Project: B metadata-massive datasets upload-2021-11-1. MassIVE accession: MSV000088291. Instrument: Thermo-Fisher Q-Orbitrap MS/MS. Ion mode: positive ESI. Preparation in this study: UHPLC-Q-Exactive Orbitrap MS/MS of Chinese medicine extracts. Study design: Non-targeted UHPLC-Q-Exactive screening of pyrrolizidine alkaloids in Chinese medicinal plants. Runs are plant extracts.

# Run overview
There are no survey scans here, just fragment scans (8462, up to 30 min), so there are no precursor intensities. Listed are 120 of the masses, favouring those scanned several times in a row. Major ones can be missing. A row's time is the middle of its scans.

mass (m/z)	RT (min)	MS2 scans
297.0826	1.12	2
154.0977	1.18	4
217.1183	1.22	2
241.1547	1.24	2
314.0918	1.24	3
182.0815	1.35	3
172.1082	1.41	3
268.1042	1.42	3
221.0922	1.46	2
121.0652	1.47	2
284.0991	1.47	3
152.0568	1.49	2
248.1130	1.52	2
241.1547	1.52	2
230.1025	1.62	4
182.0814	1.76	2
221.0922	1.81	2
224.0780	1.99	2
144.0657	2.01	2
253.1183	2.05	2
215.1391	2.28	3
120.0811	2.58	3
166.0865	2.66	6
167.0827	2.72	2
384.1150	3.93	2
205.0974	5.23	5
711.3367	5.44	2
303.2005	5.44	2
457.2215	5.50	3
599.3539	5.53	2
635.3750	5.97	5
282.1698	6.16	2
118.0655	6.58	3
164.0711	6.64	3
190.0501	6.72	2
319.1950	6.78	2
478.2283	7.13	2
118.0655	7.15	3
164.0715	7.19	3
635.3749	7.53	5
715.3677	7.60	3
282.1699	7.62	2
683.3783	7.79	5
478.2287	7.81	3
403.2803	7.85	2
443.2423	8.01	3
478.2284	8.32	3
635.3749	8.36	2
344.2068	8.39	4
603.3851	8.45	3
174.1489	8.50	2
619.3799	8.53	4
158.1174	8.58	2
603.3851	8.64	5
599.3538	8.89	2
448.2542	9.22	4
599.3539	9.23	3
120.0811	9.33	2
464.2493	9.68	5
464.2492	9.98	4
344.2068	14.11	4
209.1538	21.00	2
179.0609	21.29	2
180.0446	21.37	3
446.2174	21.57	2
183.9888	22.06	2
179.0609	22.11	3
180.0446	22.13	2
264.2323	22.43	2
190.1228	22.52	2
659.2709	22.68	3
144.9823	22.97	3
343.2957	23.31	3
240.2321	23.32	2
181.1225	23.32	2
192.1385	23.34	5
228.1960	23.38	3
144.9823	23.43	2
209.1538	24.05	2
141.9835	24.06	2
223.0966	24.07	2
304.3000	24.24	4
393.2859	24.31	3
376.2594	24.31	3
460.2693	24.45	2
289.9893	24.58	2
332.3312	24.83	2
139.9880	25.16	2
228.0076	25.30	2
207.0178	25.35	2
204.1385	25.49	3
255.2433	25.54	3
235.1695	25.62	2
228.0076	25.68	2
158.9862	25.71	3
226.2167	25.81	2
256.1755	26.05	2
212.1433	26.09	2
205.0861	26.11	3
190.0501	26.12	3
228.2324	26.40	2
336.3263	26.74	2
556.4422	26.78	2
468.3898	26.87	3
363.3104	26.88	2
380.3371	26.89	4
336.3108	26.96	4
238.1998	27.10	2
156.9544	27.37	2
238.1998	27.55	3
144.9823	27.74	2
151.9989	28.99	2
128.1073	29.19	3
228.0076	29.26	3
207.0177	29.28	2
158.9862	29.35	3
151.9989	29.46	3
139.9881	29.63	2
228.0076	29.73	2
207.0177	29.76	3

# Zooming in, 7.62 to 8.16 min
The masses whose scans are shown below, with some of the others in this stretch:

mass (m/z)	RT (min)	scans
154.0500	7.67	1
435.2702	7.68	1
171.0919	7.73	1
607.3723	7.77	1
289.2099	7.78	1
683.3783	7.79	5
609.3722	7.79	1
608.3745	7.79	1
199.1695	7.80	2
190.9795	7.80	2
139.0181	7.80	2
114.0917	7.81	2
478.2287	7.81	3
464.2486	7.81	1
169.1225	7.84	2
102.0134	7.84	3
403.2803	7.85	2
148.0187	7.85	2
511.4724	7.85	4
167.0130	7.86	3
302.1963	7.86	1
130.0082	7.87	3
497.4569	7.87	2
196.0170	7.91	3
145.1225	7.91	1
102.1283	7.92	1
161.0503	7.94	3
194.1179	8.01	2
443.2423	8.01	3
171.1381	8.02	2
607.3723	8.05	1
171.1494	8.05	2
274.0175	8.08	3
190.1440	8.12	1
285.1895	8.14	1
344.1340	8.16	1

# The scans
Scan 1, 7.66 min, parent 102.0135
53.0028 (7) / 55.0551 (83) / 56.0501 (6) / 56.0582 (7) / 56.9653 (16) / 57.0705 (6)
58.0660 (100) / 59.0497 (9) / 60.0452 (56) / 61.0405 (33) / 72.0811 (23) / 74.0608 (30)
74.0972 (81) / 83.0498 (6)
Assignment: Not annotated.

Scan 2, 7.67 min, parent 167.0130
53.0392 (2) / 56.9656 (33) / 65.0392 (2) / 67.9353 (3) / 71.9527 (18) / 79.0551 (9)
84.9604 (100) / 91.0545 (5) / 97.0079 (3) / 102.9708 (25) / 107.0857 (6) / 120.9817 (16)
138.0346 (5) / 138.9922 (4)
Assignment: Probably not a sample metabolite as such: calcium adduct ion, CaC5H7N2O2+.

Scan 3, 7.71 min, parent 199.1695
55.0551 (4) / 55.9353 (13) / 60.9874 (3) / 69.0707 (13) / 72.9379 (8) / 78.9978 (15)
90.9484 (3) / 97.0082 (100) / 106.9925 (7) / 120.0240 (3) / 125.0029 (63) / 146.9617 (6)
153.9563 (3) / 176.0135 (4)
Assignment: Ion formula probably C12H23O2+. The call may need more than this one scan. Some main peaks are unassigned, so the spectrum may be mixed.

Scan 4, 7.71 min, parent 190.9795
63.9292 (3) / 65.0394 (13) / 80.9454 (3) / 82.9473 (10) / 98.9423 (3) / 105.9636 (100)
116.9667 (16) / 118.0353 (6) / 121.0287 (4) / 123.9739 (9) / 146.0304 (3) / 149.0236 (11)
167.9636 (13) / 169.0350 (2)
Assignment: Probably not a sample metabolite as such: calcium adduct ion, CaC3H7N2O3S+.

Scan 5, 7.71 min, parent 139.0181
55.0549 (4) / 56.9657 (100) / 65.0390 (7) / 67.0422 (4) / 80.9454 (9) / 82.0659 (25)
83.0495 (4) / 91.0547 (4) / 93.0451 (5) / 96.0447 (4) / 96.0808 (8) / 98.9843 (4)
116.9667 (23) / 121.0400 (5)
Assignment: Fragments with one fitting formula: 65.0390 C5H5+.

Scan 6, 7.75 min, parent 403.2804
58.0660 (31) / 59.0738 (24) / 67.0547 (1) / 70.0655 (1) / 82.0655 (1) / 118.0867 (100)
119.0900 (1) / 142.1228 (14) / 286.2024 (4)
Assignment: Composition C20H39N2O6+; not identified further.
Peaks:
  58.0660: C3H8N+
  118.0867: C5H12NO2+
  142.1228: C8H16NO+
  286.2024: C15H28NO4+

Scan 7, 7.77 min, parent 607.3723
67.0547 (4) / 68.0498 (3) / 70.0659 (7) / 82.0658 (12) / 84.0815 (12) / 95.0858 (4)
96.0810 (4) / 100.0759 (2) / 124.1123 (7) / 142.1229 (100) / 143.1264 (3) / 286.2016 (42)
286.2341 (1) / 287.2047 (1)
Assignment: Fragments with one fitting formula: 142.1229 C8H16NO+, 124.1123 C8H14N+, 82.0658 C5H8N+. Tentative formulas, best first: C31H56KN2O7+, score 0.09.

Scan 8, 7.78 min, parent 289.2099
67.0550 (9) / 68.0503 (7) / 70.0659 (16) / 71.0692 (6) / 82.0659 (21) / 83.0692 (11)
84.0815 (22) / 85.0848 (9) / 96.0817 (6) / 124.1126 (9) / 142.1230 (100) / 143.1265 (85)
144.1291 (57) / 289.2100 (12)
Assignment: Not annotated.

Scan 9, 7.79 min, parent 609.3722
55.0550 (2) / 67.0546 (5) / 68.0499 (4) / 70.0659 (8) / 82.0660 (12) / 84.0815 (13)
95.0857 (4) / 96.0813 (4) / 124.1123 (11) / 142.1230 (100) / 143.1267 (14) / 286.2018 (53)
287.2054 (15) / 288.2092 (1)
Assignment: Fragments with one fitting formula: 142.1230 C8H16NO+, 124.1123 C8H14N+, 67.0546 C5H7+.

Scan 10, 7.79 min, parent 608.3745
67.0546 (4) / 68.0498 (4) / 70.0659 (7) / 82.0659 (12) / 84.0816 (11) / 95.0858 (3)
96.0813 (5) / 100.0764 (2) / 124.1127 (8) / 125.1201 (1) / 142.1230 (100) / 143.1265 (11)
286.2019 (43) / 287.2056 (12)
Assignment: Fragments with one fitting formula: 142.1230 C8H16NO+, 124.1127 C8H14N+.

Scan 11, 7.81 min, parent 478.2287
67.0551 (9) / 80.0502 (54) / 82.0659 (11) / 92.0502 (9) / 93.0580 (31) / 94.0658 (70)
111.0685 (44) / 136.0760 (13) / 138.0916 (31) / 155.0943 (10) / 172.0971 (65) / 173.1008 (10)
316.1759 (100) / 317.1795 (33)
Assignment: Likely formula C21H35NO11 ([M+H]+, ion C21H36NO11+).
Peaks:
  67.0551: C5H7+
  80.0502: C5H6N+
  82.0659: C5H8N+
  92.0502: C6H6N+
  93.0580: C6H7N+•
  94.0658: C6H8N+
  136.0760: C8H10NO+
  138.0916: C8H12NO+
  172.0971: C8H14NO3+
  316.1759: C15H26NO6+

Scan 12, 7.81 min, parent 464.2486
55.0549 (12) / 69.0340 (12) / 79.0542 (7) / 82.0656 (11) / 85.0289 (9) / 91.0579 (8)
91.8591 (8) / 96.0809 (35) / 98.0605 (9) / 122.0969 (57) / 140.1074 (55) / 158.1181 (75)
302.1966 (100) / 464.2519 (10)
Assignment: Neutral losses: C6H10O5 to 302.1966. Tentative formulas, best first: C21H38NO10+, score 0.59. Assuming C21H38NO10+: fragment formulas: 302.1966 C15H28NO5+, 158.1181 C8H16NO2+, 85.0289 C4H5O2+, 79.0542 C6H7+, 69.0340 C4H5O+, 55.0549 C4H7+.

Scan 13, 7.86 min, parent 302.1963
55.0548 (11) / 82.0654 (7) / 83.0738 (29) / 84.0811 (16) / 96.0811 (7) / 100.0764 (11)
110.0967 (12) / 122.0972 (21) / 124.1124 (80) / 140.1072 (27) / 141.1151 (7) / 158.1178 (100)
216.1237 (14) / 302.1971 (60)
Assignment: [M+H]+ of Trachelanthine (C15H27NO5); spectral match. C1CC[N+]2([O-])CCC(COC(=O)C(O)(C(C)C)C(C)O)C12.
Peaks:
  55.0548: C4H7+
  82.0654: C5H8N+
  84.0811: C5H10N+
  96.0811: C6H10N+
  110.0967: C7H12N+
  122.0972: C8H12N+
  124.1124: C8H14N+
  140.1072: C8H14NO+
  158.1178: C8H16NO2+
  302.1971: C15H28NO5+ (precursor)

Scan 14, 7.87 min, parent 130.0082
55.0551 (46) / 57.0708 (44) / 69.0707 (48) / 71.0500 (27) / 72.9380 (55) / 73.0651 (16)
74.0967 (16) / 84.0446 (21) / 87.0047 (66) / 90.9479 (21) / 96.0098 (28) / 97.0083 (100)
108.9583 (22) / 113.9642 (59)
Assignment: Unknown.

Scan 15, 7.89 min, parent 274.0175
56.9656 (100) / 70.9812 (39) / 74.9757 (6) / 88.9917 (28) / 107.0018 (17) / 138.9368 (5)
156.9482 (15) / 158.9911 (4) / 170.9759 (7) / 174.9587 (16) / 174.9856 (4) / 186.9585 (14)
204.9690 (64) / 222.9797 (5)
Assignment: Reads as inorganic or metal-containing ion.

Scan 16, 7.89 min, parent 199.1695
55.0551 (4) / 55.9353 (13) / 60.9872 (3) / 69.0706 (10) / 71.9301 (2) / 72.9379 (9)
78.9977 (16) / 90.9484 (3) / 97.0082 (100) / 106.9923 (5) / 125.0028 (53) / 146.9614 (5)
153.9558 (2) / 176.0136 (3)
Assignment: Ion formula probably C12H23O2+. This ion alone may not settle the call. Some main peaks are unassigned, so the spectrum may be mixed.

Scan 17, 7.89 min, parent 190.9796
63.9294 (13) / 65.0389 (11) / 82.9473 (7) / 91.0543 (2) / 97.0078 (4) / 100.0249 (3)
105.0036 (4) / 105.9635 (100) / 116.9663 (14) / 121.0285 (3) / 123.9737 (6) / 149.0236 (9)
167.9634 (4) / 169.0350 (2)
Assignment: Probably not a sample metabolite as such: calcium adduct ion, CaC3H7N2O3S+.

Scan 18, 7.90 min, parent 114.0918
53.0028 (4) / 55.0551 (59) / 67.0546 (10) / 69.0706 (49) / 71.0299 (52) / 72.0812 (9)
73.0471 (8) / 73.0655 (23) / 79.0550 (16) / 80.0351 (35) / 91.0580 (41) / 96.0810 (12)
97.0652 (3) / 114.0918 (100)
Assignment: Composition C6H12NO+; not identified further.
Peaks:
  53.0028: C3HO+
  55.0551: C4H7+ (loss of C2H5NO)
  67.0546: C5H7+ (loss of CH5NO)
  69.0706: C5H9+ (loss of CH3NO)
  72.0812: C4H10N+ (loss of C2H2O)
  73.0655: C4H9O+ (loss of C2H3N)
  79.0550: C6H7+ (loss of H2O + NH3)
  96.0810: C6H10N+ (loss of H2O)
  97.0652: C6H9O+ (loss of NH3)
  114.0918: C6H12NO+ (precursor)

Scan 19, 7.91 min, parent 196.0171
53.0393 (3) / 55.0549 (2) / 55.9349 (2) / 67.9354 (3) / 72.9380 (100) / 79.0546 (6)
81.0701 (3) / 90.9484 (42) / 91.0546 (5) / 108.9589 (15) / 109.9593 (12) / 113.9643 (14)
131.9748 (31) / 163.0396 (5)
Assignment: Reads as inorganic or metal-containing ion.

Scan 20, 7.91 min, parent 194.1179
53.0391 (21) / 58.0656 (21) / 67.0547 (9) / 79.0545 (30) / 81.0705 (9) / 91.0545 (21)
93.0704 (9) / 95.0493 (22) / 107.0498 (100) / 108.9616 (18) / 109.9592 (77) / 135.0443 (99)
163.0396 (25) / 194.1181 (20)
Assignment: Composition C11H16NO2+; not identified further.
Peaks:
  53.0391: C4H5+
  67.0547: C5H7+
  79.0545: C6H7+
  81.0705: C6H9+
  91.0545: C7H7+
  93.0704: C7H9+
  95.0493: C6H7O+ (loss of C5H9NO)
  107.0498: C7H7O+ (loss of C4H9NO)
  135.0443: C8H7O2+ (loss of C3H9N)
  194.1181: C11H16NO2+ (precursor)

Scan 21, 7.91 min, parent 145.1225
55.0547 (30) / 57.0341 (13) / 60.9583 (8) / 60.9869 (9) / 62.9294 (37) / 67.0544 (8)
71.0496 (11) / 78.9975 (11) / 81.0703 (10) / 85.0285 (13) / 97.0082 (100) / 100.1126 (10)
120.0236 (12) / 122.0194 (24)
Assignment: Likely formula C8H16O2 ([M+H]+, ion C8H17O2+). Some main peaks are unassigned, so the spectrum may be mixed.

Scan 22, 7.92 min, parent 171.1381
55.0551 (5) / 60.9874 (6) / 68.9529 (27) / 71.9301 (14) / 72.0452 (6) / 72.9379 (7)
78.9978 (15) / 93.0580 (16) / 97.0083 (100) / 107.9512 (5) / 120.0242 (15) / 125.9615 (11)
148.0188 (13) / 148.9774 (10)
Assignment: Likely formula C10H18O2 ([M+H]+, ion C10H19O2+). Some main peaks are unassigned, so the spectrum may be mixed.

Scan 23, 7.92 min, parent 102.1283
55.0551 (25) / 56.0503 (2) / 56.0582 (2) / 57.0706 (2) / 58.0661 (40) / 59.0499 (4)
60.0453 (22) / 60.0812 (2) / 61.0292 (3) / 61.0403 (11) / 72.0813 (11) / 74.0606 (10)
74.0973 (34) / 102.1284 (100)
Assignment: Neutral losses: C2H4 to 74.0973. Fragments with one fitting formula: 72.0813 C4H10N+, 60.0812 C3H10N+.

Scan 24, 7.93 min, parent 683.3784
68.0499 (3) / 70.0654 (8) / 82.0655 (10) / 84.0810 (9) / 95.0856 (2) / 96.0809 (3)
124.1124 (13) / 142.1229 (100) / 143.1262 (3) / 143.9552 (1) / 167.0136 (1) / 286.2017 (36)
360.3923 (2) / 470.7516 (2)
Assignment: Fragments with one fitting formula: 142.1229 C8H16NO+, 124.1124 C8H14N+, 84.0810 C5H10N+, 82.0655 C5H8N+, 70.0654 C4H8N+.

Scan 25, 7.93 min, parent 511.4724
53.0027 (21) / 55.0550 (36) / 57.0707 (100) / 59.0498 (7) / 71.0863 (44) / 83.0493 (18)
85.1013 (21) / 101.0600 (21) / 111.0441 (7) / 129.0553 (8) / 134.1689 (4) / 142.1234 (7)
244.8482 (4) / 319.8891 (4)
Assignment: Ion formula probably C32H63O4+. Likely class: Fatty Acyls.
Peaks:
  53.0027: C3HO+
  55.0550: C4H7+
  57.0707: C4H9+
  59.0498: C3H7O+
  71.0863: C5H11+
  83.0493: C5H7O+
  85.1013: C6H13+
  101.0600: C5H9O2+
  111.0441: C6H7O2+
  129.0553: C6H9O3+

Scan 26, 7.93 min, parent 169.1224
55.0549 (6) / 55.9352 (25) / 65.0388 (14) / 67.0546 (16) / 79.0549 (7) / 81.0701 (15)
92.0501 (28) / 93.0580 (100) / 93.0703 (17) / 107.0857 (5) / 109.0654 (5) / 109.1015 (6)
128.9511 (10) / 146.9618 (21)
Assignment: Likely formula C10H16O2 ([M+H]+, ion C10H17O2+). Some main peaks are unassigned, so the spectrum may be mixed.

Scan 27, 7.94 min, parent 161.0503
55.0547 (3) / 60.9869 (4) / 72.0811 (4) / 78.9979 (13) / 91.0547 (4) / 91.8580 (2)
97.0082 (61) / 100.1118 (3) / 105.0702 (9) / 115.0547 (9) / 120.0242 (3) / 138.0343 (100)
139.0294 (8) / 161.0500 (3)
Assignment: Not annotated.

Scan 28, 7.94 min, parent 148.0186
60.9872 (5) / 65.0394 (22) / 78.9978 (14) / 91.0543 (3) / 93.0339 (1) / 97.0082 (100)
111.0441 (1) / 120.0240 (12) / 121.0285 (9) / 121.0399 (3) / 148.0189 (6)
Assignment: Composition C11H2N+; not identified further. May be an in-source fragment.

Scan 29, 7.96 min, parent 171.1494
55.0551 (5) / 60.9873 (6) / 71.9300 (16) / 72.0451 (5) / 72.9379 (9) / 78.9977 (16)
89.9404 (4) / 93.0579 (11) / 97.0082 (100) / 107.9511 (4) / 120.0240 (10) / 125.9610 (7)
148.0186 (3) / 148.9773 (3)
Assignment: Ion formula probably C9H19N2O+. The call may need more than this one scan. Some main peaks are unassigned, so the spectrum may be mixed.

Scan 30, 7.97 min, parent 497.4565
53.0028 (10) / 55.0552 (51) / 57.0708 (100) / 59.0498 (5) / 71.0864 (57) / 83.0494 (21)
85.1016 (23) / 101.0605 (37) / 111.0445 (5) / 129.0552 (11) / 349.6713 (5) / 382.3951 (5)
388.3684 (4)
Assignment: Ion formula probably C31H61O4+.
Peaks:
  53.0028: C3HO+
  55.0552: C4H7+
  57.0708: C4H9+
  59.0498: C3H7O+
  71.0864: C5H11+
  83.0494: C5H7O+
  85.1016: C6H13+
  101.0605: C5H9O2+
  111.0445: C6H7O2+
  129.0552: C6H9O3+

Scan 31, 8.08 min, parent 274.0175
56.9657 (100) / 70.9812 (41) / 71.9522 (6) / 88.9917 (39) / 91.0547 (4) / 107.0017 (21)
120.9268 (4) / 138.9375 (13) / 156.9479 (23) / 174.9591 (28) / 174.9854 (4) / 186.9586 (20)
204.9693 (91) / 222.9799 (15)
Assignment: Reads as inorganic or metal-containing ion.

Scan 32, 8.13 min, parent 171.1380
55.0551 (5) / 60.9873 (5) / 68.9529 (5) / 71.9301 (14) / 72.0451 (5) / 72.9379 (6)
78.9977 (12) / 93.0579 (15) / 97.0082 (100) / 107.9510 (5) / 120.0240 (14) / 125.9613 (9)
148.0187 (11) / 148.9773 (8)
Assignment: Likely formula C10H18O2 ([M+H]+, ion C10H19O2+). Some main peaks are unassigned, so the spectrum may be mixed.

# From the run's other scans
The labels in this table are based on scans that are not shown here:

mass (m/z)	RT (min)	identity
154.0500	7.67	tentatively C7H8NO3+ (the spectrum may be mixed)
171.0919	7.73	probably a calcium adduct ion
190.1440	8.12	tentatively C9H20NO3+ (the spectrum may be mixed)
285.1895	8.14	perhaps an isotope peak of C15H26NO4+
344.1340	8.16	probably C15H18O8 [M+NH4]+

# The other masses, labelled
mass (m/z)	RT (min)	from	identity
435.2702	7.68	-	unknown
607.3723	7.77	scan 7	unknown
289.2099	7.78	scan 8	unknown
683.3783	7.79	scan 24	unknown
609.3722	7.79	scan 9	unknown
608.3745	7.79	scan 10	unknown
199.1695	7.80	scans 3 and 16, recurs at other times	tentatively C12H23O2+ (the spectrum may be mixed) (perhaps background, or a peak's tail)
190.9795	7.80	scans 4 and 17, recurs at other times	probably a calcium adduct ion (perhaps background, or a peak's tail)
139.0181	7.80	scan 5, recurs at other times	unknown (perhaps background, or a peak's tail)
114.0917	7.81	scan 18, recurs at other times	C6H12NO+ (perhaps background, or a peak's tail)
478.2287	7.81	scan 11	probably C21H35NO11 [M+H]+
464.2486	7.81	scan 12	unknown
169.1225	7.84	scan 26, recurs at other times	probably C10H16O2 [M+H]+ (the spectrum may be mixed) (perhaps background, or a peak's tail)
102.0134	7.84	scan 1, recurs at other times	unknown (perhaps background, or a peak's tail)
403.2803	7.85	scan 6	C20H39N2O6+
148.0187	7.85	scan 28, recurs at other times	probably C11H2N+ (perhaps background, or a peak's tail)
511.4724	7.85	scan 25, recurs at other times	tentatively C32H63O4+ (perhaps background, or a peak's tail)
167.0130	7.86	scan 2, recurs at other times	probably a calcium adduct ion (perhaps background, or a peak's tail)
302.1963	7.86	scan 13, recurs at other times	putatively Trachelanthine, C15H27NO5 [M+H]+ (perhaps background, or a peak's tail)
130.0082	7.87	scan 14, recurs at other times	unknown (perhaps background, or a peak's tail)
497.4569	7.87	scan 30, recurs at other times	tentatively C31H61O4+ (perhaps background, or a peak's tail)
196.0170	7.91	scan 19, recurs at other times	probably an inorganic or metal-containing ion (perhaps background, or a peak's tail)
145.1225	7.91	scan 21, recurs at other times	probably C8H16O2 [M+H]+ (the spectrum may be mixed) (perhaps background, or a peak's tail)
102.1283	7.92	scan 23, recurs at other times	unknown (perhaps background, or a peak's tail)
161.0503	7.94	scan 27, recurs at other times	unknown (perhaps background, or a peak's tail)
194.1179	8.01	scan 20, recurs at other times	C11H16NO2+ (perhaps background, or a peak's tail)
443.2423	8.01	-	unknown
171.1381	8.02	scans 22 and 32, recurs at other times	probably C10H18O2 [M+H]+ (the spectrum may be mixed) (perhaps background, or a peak's tail)
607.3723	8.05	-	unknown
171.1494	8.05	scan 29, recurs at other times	tentatively C9H19N2O+ (the spectrum may be mixed) (perhaps background, or a peak's tail)
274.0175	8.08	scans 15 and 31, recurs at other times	probably an inorganic or metal-containing ion (perhaps background, or a peak's tail)